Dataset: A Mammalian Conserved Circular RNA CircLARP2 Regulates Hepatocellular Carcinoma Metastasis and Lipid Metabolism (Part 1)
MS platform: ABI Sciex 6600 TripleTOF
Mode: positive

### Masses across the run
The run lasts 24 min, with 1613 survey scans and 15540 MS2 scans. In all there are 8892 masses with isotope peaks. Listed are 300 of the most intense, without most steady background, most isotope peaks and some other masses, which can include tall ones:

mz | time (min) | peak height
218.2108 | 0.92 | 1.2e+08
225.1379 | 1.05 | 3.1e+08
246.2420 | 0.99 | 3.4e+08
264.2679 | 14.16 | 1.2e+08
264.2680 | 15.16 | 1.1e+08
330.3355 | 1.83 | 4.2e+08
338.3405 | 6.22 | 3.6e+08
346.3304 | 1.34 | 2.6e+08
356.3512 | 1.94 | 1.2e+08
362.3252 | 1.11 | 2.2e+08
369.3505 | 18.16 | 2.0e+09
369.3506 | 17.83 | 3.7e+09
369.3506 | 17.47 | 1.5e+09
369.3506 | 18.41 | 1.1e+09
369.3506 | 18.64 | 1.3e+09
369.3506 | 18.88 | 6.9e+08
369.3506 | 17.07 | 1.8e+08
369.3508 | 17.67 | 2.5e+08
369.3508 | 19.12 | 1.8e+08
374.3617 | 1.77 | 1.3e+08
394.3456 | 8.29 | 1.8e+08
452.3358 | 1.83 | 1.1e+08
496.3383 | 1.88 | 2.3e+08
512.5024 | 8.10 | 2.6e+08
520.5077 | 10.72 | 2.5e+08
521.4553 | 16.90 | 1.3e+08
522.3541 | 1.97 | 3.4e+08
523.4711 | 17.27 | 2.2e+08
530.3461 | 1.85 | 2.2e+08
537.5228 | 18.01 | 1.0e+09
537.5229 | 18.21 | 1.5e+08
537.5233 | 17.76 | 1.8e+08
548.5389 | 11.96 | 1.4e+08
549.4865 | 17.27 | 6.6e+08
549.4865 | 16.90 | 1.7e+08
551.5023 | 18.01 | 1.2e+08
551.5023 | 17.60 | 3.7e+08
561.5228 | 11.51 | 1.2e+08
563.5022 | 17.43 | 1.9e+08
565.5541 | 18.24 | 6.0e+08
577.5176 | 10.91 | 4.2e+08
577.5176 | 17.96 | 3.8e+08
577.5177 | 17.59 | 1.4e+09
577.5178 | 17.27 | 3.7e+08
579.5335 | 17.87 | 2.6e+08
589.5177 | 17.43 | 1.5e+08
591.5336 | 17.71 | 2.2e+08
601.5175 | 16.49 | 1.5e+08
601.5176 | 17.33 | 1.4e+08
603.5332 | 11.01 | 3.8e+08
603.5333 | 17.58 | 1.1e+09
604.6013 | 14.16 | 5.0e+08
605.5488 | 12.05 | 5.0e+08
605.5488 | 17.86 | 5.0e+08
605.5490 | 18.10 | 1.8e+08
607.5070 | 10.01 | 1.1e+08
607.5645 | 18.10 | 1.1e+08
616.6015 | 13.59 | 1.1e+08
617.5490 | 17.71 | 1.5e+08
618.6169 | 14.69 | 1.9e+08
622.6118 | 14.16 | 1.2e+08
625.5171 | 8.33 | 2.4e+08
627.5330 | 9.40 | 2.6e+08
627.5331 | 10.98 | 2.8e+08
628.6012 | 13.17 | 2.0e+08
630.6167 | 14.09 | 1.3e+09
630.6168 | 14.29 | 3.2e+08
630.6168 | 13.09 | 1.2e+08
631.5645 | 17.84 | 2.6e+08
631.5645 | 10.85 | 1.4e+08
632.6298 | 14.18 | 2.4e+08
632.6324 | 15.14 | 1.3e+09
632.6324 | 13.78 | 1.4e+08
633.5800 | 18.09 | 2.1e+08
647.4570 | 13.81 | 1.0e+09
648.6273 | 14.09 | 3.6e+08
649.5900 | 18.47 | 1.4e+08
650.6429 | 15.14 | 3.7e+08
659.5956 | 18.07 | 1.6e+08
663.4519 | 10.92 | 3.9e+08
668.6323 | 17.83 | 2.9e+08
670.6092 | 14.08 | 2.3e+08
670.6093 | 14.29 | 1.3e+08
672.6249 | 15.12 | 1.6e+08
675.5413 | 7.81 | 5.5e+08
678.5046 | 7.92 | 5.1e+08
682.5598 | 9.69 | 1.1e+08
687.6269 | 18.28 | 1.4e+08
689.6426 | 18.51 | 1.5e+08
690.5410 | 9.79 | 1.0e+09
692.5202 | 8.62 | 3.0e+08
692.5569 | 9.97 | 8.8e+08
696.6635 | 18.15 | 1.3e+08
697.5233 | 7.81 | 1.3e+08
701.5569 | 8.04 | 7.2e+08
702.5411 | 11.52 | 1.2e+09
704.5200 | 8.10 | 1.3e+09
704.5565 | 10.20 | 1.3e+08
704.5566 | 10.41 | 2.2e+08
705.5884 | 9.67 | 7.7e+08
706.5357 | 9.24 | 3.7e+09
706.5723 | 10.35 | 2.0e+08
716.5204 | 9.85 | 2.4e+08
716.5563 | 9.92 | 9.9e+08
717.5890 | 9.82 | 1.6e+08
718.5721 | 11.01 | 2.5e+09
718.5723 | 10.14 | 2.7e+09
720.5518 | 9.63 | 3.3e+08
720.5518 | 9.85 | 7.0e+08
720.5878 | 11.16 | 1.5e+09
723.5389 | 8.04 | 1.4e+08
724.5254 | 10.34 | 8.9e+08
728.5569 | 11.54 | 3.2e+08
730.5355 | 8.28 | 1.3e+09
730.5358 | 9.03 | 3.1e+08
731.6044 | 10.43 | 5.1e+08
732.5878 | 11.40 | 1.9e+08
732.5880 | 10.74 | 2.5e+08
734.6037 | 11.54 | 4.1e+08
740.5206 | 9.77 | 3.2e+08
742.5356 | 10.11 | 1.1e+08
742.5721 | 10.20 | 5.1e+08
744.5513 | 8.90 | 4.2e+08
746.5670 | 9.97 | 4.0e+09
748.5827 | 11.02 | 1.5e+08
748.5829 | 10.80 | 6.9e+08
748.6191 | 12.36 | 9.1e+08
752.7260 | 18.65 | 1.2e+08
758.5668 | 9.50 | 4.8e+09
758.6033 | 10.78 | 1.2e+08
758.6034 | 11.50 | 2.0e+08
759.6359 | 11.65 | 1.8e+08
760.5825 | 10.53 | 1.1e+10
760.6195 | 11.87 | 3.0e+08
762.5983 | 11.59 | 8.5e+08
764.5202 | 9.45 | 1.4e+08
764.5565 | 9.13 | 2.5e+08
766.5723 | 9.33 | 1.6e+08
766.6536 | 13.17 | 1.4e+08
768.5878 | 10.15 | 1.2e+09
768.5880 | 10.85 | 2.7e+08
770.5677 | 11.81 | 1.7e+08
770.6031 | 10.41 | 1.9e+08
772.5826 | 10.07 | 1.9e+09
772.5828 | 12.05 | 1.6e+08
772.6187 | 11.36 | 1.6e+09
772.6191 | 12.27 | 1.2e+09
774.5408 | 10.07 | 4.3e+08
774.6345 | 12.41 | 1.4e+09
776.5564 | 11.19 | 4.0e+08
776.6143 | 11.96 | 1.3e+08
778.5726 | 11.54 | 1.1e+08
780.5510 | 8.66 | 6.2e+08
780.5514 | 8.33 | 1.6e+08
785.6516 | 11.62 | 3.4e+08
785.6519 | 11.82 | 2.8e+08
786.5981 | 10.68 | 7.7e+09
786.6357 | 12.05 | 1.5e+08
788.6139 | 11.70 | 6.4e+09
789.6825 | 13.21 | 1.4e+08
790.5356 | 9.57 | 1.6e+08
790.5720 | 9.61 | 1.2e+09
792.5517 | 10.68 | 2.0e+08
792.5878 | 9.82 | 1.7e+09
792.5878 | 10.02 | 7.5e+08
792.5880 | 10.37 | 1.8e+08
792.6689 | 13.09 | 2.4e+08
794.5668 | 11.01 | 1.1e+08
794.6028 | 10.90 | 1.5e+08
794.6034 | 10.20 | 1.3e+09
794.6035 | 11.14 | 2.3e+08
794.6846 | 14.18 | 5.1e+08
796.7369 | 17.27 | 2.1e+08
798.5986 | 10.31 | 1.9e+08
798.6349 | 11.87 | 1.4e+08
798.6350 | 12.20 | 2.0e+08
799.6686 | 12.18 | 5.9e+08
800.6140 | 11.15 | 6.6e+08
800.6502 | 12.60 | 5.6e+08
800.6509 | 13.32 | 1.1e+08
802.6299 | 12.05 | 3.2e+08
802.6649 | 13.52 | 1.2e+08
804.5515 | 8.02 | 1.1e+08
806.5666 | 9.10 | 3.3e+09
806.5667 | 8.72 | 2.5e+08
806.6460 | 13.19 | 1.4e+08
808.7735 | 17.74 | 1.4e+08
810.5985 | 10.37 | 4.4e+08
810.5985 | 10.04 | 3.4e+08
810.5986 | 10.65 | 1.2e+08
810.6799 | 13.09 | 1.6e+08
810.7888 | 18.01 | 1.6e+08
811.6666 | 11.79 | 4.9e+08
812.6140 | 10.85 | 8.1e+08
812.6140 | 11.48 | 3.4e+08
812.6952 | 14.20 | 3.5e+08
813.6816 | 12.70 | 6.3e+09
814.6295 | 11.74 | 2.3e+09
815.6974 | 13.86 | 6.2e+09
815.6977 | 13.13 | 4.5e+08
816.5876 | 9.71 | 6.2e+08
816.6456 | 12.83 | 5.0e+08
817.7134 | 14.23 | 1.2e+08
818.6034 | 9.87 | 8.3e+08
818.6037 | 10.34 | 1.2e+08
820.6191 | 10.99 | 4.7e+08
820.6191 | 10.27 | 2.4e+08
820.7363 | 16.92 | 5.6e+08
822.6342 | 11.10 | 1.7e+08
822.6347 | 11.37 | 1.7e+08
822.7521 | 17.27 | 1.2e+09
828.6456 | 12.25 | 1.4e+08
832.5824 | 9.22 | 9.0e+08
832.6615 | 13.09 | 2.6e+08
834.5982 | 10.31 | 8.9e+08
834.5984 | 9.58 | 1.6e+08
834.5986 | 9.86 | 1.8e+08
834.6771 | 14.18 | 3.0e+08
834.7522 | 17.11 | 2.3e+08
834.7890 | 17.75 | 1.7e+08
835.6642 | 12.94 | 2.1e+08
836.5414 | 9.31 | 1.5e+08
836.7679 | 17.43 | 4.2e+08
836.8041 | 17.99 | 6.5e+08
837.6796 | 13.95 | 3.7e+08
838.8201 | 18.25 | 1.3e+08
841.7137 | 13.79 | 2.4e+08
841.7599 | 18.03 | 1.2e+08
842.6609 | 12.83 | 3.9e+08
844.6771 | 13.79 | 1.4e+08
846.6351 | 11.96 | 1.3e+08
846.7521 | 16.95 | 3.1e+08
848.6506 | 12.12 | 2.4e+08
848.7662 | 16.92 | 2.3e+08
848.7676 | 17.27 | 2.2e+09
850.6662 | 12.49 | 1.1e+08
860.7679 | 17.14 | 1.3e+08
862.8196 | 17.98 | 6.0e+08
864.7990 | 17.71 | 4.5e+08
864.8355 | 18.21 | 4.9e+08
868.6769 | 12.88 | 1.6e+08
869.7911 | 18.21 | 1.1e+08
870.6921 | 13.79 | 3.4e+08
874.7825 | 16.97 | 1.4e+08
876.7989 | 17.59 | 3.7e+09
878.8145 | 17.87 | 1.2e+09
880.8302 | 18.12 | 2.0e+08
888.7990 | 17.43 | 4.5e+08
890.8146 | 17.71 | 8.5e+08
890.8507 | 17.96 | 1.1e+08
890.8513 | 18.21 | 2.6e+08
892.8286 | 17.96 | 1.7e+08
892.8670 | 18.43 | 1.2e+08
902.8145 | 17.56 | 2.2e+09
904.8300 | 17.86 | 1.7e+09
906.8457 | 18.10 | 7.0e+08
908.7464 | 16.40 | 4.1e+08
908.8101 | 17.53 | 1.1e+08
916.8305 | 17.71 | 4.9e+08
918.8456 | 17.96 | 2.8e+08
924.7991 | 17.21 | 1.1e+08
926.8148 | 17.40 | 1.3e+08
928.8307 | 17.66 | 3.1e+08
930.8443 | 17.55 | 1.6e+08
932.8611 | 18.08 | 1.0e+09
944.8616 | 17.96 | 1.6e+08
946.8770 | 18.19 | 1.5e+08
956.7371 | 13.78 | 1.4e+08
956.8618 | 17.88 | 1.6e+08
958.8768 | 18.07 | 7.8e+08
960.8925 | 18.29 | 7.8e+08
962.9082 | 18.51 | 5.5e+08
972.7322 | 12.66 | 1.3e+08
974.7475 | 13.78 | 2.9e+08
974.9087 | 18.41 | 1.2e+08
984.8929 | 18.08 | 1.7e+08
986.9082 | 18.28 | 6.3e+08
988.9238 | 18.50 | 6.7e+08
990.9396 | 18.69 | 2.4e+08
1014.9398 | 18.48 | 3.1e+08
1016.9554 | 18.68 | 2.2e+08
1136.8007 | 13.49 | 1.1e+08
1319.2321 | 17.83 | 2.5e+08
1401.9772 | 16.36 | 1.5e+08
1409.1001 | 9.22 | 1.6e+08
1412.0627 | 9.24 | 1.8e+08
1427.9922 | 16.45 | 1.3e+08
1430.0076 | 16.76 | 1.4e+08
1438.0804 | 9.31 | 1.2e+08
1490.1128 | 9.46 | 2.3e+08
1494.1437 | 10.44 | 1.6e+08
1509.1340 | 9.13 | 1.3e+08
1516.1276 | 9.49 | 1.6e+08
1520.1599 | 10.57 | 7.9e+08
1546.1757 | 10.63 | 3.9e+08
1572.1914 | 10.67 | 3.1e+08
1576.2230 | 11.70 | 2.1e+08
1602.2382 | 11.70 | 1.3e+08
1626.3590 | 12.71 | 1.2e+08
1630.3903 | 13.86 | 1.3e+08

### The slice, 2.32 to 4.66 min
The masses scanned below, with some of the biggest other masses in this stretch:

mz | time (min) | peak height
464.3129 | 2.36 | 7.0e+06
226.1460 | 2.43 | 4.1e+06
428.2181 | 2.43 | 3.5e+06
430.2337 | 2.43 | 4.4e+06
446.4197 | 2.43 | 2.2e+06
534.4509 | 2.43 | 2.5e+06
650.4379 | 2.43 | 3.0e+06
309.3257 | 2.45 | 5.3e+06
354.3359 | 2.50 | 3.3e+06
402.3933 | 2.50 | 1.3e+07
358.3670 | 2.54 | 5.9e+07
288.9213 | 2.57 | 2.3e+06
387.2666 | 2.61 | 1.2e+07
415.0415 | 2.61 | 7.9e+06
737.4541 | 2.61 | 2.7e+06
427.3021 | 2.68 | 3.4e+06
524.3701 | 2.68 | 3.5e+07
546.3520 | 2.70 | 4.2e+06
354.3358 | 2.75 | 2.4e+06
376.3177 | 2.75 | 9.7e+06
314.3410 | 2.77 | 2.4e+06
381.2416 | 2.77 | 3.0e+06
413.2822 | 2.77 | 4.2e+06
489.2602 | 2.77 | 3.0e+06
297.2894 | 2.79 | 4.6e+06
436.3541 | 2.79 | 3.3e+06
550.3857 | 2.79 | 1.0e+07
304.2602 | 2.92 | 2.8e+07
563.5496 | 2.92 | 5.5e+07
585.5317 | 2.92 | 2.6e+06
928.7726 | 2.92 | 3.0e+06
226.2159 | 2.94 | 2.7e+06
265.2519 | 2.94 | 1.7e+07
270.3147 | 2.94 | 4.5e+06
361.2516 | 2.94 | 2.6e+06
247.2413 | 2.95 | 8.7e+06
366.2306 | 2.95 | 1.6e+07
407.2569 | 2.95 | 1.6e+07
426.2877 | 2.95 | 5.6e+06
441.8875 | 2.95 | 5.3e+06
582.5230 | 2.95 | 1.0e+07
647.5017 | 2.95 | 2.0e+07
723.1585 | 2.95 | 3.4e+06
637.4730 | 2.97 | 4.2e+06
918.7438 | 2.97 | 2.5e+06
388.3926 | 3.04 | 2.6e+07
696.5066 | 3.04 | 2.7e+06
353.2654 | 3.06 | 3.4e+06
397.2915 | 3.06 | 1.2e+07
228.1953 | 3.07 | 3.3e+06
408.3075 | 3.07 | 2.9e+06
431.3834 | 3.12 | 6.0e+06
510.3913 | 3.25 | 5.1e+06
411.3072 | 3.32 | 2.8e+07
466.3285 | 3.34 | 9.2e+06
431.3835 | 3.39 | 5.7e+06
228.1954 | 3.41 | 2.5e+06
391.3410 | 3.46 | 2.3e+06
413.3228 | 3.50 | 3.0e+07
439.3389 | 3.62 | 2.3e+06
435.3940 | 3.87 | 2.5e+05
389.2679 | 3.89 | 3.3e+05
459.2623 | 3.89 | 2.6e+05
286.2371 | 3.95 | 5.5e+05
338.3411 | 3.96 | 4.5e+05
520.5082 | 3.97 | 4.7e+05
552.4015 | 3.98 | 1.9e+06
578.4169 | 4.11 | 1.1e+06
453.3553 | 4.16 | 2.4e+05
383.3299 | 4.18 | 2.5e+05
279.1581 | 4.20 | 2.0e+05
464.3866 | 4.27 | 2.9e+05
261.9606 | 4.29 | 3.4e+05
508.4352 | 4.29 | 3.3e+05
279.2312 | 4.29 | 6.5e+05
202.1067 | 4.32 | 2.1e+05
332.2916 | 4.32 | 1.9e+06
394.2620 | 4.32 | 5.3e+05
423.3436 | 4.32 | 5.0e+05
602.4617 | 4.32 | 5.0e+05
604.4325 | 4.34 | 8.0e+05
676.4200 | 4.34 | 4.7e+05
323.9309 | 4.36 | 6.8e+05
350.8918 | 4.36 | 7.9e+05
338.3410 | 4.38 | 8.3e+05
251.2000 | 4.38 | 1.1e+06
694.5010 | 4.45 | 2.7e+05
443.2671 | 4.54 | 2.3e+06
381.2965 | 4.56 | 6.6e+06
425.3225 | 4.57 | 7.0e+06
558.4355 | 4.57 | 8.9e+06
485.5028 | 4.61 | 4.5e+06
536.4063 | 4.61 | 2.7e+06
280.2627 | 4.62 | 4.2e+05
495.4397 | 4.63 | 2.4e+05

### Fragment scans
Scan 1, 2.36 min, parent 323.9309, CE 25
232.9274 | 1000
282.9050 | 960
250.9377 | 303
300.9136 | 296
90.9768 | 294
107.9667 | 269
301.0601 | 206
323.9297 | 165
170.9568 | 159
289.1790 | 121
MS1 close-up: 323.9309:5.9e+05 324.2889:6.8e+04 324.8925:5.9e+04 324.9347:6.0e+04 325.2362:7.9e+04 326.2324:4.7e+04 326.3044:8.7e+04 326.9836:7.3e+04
Reads as inorganic or metal-containing ion. (p = 0.80)

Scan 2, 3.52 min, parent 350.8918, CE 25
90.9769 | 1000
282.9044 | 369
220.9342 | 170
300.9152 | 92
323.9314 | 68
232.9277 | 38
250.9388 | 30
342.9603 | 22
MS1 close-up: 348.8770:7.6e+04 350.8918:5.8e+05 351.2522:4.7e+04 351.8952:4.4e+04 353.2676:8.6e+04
Reads as inorganic or metal-containing ion. (p = 0.80)

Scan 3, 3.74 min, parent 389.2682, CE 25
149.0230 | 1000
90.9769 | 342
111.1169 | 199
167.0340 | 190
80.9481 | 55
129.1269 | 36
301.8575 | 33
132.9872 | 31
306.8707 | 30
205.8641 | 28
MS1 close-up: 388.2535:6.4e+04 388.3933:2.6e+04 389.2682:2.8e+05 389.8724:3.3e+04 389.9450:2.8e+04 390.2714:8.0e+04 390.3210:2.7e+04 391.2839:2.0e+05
Composition C24H37O4+; not identified further. (p = 0.99).
Structure candidates for C24H36O4 [M+H]+, most likely first: 0.06 2-O-(2-cyclohexylethyl) 1-O-octyl benzene-1,2-dicarboxylate, CCCCCCCCOC(=O)c1ccccc1C(=O)OCCC1CCCCC1 | 0.06 2-O-(2-ethylcyclohexyl) 1-O-octyl benzene-1,2-dicarboxylate, CCCCCCCCOC(=O)c1ccccc1C(=O)OC1CCCCC1CC | 0.06 CCCCC(CC)COC(=O)c1ccccc1C(=O)OCCC1CCCCC1 | 0.82 not listed
Fragment ions: 167.0340 C8H7O4+ | 149.0230 C8H5O3+ | 111.1169 C8H15+

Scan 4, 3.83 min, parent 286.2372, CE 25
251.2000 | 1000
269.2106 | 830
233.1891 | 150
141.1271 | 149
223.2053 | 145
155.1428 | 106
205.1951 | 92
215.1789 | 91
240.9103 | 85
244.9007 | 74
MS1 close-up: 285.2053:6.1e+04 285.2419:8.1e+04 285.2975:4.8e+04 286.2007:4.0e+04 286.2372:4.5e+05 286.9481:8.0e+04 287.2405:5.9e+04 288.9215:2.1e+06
C16H32NO3+; most likely C16H28O3 as [M+NH4]+. No structure assigned. (p = 0.84).
Fragment ions: 269.2106 C16H29O3+ loss of NH3 | 251.2000 C16H27O2+ loss of H2O + NH3 | 233.1891 C16H25O+ loss of 2 H2O + NH3 | 223.2053 C15H27O+ loss of CH5NO2 | 215.1789 C16H23+ | 205.1951 C15H25+ | 155.1428 C10H19O+ | 141.1271 C9H17O+

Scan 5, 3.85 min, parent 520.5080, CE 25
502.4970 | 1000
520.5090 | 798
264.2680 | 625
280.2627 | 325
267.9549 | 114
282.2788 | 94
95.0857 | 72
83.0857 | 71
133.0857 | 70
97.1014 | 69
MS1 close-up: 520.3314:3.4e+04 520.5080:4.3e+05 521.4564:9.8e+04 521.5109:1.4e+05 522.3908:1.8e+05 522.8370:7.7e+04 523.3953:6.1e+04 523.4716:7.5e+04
Cer 18:1;O2/16:0, C34H67NO3, [M+H-H2O]+; ceramide by its class-specific fragments. Double-bond positions are not determined.
Fragment ions: 520.5090 C34H66NO2+ (precursor) | 502.4970 C34H64NO+ loss of H2O | 282.2788 C18H36NO+ | 280.2627 C18H34NO+ | 264.2680 C18H34N+ | 97.1014 C7H13+ | 95.0857 C7H11+ | 83.0857 C6H11+

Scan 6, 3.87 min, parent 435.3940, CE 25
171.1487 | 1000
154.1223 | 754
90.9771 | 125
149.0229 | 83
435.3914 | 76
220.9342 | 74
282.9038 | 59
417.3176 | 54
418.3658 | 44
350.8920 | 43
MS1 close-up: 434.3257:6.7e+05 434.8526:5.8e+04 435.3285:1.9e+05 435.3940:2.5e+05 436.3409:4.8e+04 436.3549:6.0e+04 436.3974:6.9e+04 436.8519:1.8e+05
Ranked ion formulas (unconfirmed): C27H51N2O2+ 0.89. The first would be C27H50N2O2 as [M+H]+. Under C27H51N2O2+: assigned product ions: 171.1487 C9H19N2O+, 154.1223 C9H16NO+.

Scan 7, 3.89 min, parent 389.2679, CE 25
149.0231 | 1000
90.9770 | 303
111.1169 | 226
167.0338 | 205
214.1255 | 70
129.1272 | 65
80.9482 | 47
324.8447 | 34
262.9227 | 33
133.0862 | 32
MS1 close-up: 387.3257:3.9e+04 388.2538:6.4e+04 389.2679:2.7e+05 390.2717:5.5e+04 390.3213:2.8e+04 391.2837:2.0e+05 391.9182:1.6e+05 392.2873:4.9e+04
Composition C24H37O4+; not identified further. (p = 0.99).
Structure candidates for C24H36O4 [M+H]+, most likely first: 0.06 2-O-(2-cyclohexylethyl) 1-O-octyl benzene-1,2-dicarboxylate, CCCCCCCCOC(=O)c1ccccc1C(=O)OCCC1CCCCC1 | 0.06 2-O-(2-ethylcyclohexyl) 1-O-octyl benzene-1,2-dicarboxylate, CCCCCCCCOC(=O)c1ccccc1C(=O)OC1CCCCC1CC | 0.06 CCCCC(CC)COC(=O)c1ccccc1C(=O)OCCC1CCCCC1 | 0.82 not listed
Fragment ions: 167.0338 C8H7O4+ | 149.0231 C8H5O3+ | 129.1272 C8H17O+ | 111.1169 C8H15+

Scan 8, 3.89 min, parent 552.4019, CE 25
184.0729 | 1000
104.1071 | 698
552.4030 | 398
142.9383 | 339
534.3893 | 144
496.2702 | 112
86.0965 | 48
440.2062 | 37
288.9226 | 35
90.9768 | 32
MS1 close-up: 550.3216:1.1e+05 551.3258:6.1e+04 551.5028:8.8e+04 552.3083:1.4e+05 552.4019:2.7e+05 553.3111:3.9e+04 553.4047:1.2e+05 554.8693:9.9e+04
lysophosphatidylcholine; LPC 20:0; C28H58NO7P; [M+H]+.
Fragment ions: 552.4030 C28H59NO7P+ (precursor) | 184.0729 C5H15NO4P+ | 104.1071 C5H14NO+ | 86.0965 C5H12N+

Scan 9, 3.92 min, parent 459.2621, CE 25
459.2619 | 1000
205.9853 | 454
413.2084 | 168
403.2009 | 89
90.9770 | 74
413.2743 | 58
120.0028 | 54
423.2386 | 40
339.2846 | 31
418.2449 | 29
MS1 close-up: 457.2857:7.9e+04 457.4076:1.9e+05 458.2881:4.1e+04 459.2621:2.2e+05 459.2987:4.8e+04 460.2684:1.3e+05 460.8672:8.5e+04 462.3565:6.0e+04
Precursor loses C4H8 to 403.2009.

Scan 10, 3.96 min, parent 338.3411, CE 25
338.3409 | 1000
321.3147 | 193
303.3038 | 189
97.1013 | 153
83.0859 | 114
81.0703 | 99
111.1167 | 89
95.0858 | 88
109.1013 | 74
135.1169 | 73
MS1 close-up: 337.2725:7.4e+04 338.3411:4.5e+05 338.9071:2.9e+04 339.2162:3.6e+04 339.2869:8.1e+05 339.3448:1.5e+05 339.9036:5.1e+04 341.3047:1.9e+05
C22H44NO+; most likely C22H43NO as [M+H]+. No structure assigned. (p = 0.96). Likely class: Fatty Acyls.
Fragment ions: 338.3409 C22H44NO+ (precursor) | 321.3147 C22H41O+ loss of NH3 | 303.3038 C22H39+ loss of H2O + NH3 | 135.1169 C10H15+ | 111.1167 C8H15+ | 109.1013 C8H13+ | 97.1013 C7H13+ | 95.0858 C7H11+ | 83.0859 C6H11+ | 81.0703 C6H9+

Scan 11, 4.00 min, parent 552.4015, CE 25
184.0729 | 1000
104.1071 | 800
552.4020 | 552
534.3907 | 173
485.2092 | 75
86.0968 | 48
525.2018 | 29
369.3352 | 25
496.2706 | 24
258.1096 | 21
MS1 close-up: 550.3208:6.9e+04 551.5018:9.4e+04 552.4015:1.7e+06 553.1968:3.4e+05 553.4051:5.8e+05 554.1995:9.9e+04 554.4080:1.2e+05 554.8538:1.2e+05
lysophosphatidylcholine; LPC 20:0; C28H58NO7P; [M+H]+. Branching and the place of the chain on the backbone are not determined.
Fragment ions: 552.4020 C28H59NO7P+ (precursor) | 534.3907 C28H57NO6P+ loss of H2O | 184.0729 C5H15NO4P+ | 104.1071 C5H14NO+ | 86.0968 C5H12N+

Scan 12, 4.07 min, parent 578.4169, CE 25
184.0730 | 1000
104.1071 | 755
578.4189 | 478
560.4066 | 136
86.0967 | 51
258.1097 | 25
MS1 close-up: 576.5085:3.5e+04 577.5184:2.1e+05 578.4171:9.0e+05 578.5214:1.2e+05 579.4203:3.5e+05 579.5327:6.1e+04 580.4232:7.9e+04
[M+H]+ of LPC 22:1, C30H60NO7P (rule-based lipid annotation). The chain is known only by its carbons and double bonds.
Fragment ions: 578.4189 C30H61NO7P+ (precursor) | 560.4066 C30H59NO6P+ loss of H2O | 184.0730 C5H15NO4P+ | 104.1071 C5H14NO+ | 86.0967 C5H12N+

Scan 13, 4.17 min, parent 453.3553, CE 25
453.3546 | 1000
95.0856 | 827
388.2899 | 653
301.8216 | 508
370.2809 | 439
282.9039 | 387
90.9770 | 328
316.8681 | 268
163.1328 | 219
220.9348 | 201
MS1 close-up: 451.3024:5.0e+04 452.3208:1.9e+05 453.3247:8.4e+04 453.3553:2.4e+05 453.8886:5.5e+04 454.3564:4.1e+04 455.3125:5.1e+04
Fragments with one fitting formula: 163.1328 C8H19O3+, 95.0856 C7H11+.

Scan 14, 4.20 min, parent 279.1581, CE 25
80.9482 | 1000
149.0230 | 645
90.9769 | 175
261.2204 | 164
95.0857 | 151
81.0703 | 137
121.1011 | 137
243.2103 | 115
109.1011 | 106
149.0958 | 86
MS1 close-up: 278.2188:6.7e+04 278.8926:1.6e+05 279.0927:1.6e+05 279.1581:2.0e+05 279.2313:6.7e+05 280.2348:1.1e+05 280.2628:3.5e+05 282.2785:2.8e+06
Tentative composition C16H23O4+. The spectrum may be mixed.

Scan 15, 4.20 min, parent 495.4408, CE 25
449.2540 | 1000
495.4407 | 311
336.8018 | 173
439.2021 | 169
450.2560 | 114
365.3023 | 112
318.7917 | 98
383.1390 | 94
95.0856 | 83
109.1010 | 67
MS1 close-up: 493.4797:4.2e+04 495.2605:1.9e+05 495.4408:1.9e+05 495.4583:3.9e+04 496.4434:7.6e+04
Fragments with one fitting formula: 109.1010 C8H13+, 95.0856 C7H11+. The spectrum may be mixed.

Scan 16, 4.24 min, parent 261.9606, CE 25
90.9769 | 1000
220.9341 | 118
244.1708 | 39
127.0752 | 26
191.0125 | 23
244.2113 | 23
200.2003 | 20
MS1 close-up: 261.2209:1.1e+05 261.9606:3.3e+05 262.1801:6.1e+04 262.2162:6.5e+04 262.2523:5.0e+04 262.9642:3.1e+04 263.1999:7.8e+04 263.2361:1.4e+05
Reads as inorganic or metal-containing ion. (p = 0.80)

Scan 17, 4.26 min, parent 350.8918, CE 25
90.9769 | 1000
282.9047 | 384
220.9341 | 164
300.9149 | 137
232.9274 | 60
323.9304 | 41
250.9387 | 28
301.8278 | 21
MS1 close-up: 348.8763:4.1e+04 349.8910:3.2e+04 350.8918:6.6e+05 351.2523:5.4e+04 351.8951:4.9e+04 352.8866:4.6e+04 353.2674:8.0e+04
Reads as inorganic or metal-containing ion. (p = 0.80)

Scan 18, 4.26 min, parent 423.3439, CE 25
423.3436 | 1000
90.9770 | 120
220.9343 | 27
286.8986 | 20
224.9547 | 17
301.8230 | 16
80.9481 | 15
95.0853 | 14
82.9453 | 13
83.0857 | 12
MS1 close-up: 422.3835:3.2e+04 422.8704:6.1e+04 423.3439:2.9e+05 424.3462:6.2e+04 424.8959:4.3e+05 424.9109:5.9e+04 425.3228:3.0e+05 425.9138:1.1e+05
Fragments with one fitting formula: 95.0853 C7H11+, 83.0857 C6H11+.

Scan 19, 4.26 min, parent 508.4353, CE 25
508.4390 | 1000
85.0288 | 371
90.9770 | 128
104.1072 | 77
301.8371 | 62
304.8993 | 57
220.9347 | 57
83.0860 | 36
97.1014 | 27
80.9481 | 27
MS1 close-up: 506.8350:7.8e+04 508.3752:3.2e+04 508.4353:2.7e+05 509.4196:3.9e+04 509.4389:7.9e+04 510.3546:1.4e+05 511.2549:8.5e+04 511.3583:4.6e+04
Fragments with one fitting formula: 104.1072 C5H14NO+, 97.1014 C7H13+, 85.0288 C4H5O2+, 83.0860 C6H11+. Possible markers: 104.1072 (choline).

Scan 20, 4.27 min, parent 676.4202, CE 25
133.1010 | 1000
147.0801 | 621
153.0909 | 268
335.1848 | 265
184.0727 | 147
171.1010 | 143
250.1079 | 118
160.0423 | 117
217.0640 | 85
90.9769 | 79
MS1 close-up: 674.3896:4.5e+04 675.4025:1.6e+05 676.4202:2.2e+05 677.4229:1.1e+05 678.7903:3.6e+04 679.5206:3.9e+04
Fragments with one fitting formula: 147.0801 C10H11O+, 133.1010 C10H13+.

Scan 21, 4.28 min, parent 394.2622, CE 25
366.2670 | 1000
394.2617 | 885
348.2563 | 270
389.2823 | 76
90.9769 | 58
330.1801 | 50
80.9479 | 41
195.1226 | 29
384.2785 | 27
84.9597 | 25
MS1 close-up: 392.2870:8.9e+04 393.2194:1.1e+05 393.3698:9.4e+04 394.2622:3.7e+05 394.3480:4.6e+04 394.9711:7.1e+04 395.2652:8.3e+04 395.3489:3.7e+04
Ranked ion formulas (unconfirmed): C19H40NO5S+ 0.27.

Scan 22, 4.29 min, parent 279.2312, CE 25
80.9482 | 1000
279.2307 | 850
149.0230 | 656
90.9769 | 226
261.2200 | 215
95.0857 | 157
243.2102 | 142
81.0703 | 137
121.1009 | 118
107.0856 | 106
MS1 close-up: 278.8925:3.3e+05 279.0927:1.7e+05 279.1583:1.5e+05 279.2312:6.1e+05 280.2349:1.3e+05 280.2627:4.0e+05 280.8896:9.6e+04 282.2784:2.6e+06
Composition C18H31O2+; not identified further. The spectrum may be mixed.

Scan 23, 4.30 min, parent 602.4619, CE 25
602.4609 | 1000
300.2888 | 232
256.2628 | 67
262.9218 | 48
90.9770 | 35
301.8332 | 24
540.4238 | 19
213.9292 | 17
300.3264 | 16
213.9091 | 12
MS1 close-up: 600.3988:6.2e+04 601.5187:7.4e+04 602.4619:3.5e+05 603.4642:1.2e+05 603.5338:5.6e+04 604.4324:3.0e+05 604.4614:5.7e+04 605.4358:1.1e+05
Ranked ion formulas (unconfirmed): C33H64NO8+ 0.27.

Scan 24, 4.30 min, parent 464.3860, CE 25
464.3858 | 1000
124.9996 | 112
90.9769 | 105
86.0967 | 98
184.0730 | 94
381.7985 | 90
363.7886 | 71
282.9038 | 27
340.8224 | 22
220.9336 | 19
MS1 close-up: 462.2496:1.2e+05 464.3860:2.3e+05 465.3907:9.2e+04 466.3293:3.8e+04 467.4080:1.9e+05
Fragments with one fitting formula: 86.0967 C5H12N+.

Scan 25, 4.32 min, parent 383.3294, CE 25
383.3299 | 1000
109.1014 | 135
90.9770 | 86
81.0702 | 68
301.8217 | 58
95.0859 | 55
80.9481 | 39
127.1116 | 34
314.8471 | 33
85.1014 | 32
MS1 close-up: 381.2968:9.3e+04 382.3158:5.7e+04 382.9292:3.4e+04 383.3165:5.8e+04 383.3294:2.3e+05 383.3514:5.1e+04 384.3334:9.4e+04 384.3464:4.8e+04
C27H43O+; most likely C27H42O as [M+H]+. No structure assigned. A better scan would help confirm this. (p = 0.71).
Structure candidates for C27H42O [M+H]+, most likely first: 0.24 3,5-cholestadien-7-one, CC(C)CCCC(C)C1CCC2C3C(=O)C=C4C=CCCC4(C)C3CCC12C | 0.08 CC(C)CCCC(C)C1CCC2C3C(C=O)=C4C=CCCC4(C)C3CCC12C | 0.06 CC(C)CCCC(C)C1CCC2C3C=CC4=CC(O)C=CC4(C)C3CCC12C | 0.03 CC(C)CCCC(C)C1CCC2C3CC(=O)C4=CC=CCC4(C)C3CCC12C | 0.03 CC(C)CCCC(C)C1CCC2C3CC=C4C(=O)C=CCC4(C)C3CCC12C | 0.56 not listed
Fragment ions: 383.3299 C27H43O+ (precursor) | 127.1116 C8H15O+ | 109.1014 C8H13+ | 95.0859 C7H11+ | 85.1014 C6H13+ | 81.0702 C6H9+

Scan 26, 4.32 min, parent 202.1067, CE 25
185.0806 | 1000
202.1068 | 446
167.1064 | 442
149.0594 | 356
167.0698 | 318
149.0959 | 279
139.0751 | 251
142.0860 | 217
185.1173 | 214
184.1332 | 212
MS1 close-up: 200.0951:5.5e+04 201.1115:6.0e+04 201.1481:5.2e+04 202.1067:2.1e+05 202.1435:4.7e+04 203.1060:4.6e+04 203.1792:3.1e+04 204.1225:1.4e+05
Composition C9H16NO4+; not identified further. (p = 0.99).
Fragment ions: 202.1068 C9H16NO4+ (precursor) | 185.0806 C9H13O4+ loss of NH3 | 167.0698 C9H11O3+ loss of H2O + NH3 | 149.0594 C9H9O2+ loss of 2 H2O + NH3 | 139.0751 C8H11O2+ loss of CH5NO2

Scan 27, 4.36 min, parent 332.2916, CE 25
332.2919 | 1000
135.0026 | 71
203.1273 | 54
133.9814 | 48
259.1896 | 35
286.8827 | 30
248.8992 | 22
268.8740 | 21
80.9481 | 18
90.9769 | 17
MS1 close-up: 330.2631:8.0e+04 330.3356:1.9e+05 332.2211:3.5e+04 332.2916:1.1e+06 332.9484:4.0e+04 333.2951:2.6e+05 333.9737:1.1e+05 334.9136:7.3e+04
Composition C20H39NNaO+; not identified further. Another ion of the same compound would help confirm this.

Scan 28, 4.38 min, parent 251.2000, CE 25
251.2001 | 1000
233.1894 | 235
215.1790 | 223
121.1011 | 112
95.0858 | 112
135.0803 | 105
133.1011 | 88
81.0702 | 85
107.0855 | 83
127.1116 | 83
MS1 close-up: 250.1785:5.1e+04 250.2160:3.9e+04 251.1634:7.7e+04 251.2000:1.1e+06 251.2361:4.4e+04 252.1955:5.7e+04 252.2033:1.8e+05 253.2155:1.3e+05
Composition C16H27O2+; not identified further. (p = 1.00).
Fragment ions: 251.2001 C16H27O2+ (precursor) | 233.1894 C16H25O+ loss of H2O | 215.1790 C16H23+ loss of 2 H2O | 135.0803 C9H11O+ | 133.1011 C10H13+ | 127.1116 C8H15O+ | 121.1011 C9H13+ | 107.0855 C8H11+ | 95.0858 C7H11+ | 81.0702 C6H9+

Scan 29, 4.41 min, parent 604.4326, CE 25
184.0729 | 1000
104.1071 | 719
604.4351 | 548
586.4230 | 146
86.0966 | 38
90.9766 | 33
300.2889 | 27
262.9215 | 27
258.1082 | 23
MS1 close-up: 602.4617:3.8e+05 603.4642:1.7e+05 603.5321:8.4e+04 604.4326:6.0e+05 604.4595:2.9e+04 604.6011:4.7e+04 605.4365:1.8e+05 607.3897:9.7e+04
[M+H]+ of LPC 24:2, C32H62NO7P (rule-based lipid annotation). The chain is known only by its carbons and double bonds.
Fragment ions: 604.4351 C32H63NO7P+ (precursor) | 586.4230 C32H61NO6P+ loss of H2O | 184.0729 C5H15NO4P+ | 104.1071 C5H14NO+

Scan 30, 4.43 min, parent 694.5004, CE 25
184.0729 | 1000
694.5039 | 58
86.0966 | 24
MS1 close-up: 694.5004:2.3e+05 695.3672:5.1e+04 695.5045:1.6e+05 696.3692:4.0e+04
Formula only (level 4): C36H72NO9P, [M+H]+.
Fragment ions: 694.5039 C36H73NO9P+ (precursor) | 184.0729 C5H15NO4P+

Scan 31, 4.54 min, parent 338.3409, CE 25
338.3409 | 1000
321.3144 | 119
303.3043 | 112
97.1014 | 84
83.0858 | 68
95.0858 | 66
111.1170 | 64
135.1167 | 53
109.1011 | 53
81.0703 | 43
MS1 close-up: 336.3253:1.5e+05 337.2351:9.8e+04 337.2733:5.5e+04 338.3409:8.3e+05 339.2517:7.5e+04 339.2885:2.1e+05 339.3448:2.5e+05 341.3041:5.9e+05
Composition C22H44NO+; not identified further. (p = 1.00). Likely class: Fatty Acyls.
Fragment ions: 338.3409 C22H44NO+ (precursor) | 321.3144 C22H41O+ loss of NH3 | 303.3043 C22H39+ loss of H2O + NH3 | 135.1167 C10H15+ | 111.1170 C8H15+ | 109.1011 C8H13+ | 97.1014 C7H13+ | 95.0858 C7H11+ | 83.0858 C6H11+ | 81.0703 C6H9+

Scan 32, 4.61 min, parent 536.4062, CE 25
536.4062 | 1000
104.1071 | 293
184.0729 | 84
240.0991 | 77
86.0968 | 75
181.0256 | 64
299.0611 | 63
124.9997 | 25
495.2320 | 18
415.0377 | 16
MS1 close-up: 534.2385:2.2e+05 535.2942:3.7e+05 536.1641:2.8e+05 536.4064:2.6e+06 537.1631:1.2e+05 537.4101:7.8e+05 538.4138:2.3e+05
C28H59NO6P+; most likely C28H58NO6P as [M+H]+. No structure assigned. (p = 0.95).
Fragment ions: 536.4062 C28H59NO6P+ (precursor) | 240.0991 C8H19NO5P+ | 184.0729 C5H15NO4P+ | 181.0256 C5H10O5P+ | 124.9997 C2H6O4P+ | 104.1071 C5H14NO+ | 86.0968 C5H12N+

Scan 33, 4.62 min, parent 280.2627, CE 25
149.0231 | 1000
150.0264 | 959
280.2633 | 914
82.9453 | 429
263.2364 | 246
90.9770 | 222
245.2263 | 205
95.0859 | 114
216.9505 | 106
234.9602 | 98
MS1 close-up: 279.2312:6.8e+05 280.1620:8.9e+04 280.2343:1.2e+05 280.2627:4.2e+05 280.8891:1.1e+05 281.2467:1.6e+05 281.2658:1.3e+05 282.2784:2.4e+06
Composition C18H34NO+; not identified further. A better scan would help confirm this. Some main peaks are unassigned, so the spectrum may be mixed.

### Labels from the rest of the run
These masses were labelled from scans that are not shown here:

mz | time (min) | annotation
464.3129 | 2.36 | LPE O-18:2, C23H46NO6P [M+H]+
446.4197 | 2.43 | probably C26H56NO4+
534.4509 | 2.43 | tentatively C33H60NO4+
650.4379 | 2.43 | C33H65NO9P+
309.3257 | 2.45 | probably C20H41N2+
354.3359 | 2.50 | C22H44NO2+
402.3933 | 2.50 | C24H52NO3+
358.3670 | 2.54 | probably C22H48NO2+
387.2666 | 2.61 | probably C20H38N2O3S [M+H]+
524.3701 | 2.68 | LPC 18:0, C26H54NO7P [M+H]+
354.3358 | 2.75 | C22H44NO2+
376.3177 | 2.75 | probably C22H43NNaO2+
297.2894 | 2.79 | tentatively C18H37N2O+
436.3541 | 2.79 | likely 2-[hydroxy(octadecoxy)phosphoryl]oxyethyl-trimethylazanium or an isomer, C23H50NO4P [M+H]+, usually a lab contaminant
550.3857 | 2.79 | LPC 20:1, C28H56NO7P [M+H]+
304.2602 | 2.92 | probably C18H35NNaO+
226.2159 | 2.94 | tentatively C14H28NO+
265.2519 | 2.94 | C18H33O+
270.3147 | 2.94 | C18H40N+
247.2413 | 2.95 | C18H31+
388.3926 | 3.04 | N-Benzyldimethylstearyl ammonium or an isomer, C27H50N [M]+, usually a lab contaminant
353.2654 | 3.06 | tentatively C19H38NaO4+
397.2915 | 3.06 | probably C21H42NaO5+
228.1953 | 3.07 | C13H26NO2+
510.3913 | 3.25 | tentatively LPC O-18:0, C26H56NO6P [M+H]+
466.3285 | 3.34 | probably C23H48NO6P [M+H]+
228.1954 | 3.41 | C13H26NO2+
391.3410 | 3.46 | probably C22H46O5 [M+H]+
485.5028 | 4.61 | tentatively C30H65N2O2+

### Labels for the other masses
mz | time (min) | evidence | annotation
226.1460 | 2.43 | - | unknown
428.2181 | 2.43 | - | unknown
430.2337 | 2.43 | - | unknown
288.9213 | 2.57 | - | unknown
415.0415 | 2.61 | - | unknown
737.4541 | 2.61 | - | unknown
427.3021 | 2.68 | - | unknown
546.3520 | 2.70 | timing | probably [M+Na]+ of the molecule that gives 524.3701 (LPC 18:0)
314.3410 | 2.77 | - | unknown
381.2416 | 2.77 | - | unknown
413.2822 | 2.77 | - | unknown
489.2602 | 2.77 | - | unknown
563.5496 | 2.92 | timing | probably [2M+H]+ of the molecule that gives 304.2602 (C18H35NO)
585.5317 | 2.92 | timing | probably [2M+Na]+ of the molecule that gives 304.2602 (C18H35NO)
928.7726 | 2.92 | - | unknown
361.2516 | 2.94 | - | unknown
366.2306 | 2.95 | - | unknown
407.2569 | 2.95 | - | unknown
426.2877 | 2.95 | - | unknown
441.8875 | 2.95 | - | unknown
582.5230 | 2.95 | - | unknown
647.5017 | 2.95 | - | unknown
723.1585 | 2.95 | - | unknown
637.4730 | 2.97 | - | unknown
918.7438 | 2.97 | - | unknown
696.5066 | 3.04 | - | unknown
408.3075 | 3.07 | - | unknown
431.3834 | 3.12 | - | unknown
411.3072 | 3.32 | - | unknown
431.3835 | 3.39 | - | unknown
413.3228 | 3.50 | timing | probably [M+Na]+ of the molecule that gives 391.3410 (C22H46O5)
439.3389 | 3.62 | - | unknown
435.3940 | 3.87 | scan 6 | unknown
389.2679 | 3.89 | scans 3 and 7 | C24H37O4+
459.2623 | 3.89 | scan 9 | unknown
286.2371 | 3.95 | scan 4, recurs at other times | probably C16H28O3 [M+NH4]+ (perhaps background, or a peak's tail)
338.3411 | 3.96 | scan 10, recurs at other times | probably C22H43NO [M+H]+ (perhaps background, or a peak's tail)
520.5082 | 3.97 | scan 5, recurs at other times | Cer 18:1;O2/16:0, C34H67NO3 [M+H-H2O]+ (perhaps background, or a peak's tail)
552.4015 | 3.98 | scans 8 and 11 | LPC 20:0, C28H58NO7P [M+H]+
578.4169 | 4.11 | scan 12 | LPC 22:1, C30H60NO7P [M+H]+
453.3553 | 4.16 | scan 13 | unknown
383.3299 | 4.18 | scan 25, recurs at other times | probably C27H42O [M+H]+ (perhaps background, or a peak's tail)
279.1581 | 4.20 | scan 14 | tentatively C16H23O4+ (the spectrum may be mixed)
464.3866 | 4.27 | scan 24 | unknown
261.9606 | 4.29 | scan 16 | probably an inorganic or metal-containing ion
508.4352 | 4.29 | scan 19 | unknown
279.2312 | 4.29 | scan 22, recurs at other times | probably C18H31O2+ (the spectrum may be mixed) (perhaps background, or a peak's tail)
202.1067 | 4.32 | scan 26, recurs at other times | C9H16NO4+ (perhaps background, or a peak's tail)
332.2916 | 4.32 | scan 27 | probably C20H39NNaO+
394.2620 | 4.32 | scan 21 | unknown
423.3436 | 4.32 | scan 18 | unknown
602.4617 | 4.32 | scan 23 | unknown
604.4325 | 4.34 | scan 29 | LPC 24:2, C32H62NO7P [M+H]+
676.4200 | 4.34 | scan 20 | unknown
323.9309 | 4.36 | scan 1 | probably an inorganic or metal-containing ion
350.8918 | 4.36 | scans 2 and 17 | probably an inorganic or metal-containing ion
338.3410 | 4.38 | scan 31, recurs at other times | C22H44NO+ (perhaps background, or a peak's tail)
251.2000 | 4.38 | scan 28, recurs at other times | C16H27O2+ (perhaps background, or a peak's tail)
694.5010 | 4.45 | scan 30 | probably C36H72NO9P [M+H]+
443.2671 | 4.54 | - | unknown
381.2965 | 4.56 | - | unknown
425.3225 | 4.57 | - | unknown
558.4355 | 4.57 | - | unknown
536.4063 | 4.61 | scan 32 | probably C28H58NO6P [M+H]+
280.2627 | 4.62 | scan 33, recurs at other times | probably C18H34NO+ (the spectrum may be mixed) (perhaps background, or a peak's tail)
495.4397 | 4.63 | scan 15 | unknown

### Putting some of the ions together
- At 2.68 min, 2 masses probably come from one molecule, LPC 18:0 (C26H54NO7P): 524.3701 [M+H]+ and 546.3520 [M+Na]+.
- At 2.92 min, 3 masses probably come from one molecule, C18H35NO: 304.2602 [M+Na]+, 563.5496 [2M+H]+ and 585.5317 [2M+Na]+.
- At 3.46 min, 2 masses probably come from one molecule, C22H46O5: 391.3410 [M+H]+ and 413.3228 [M+Na]+.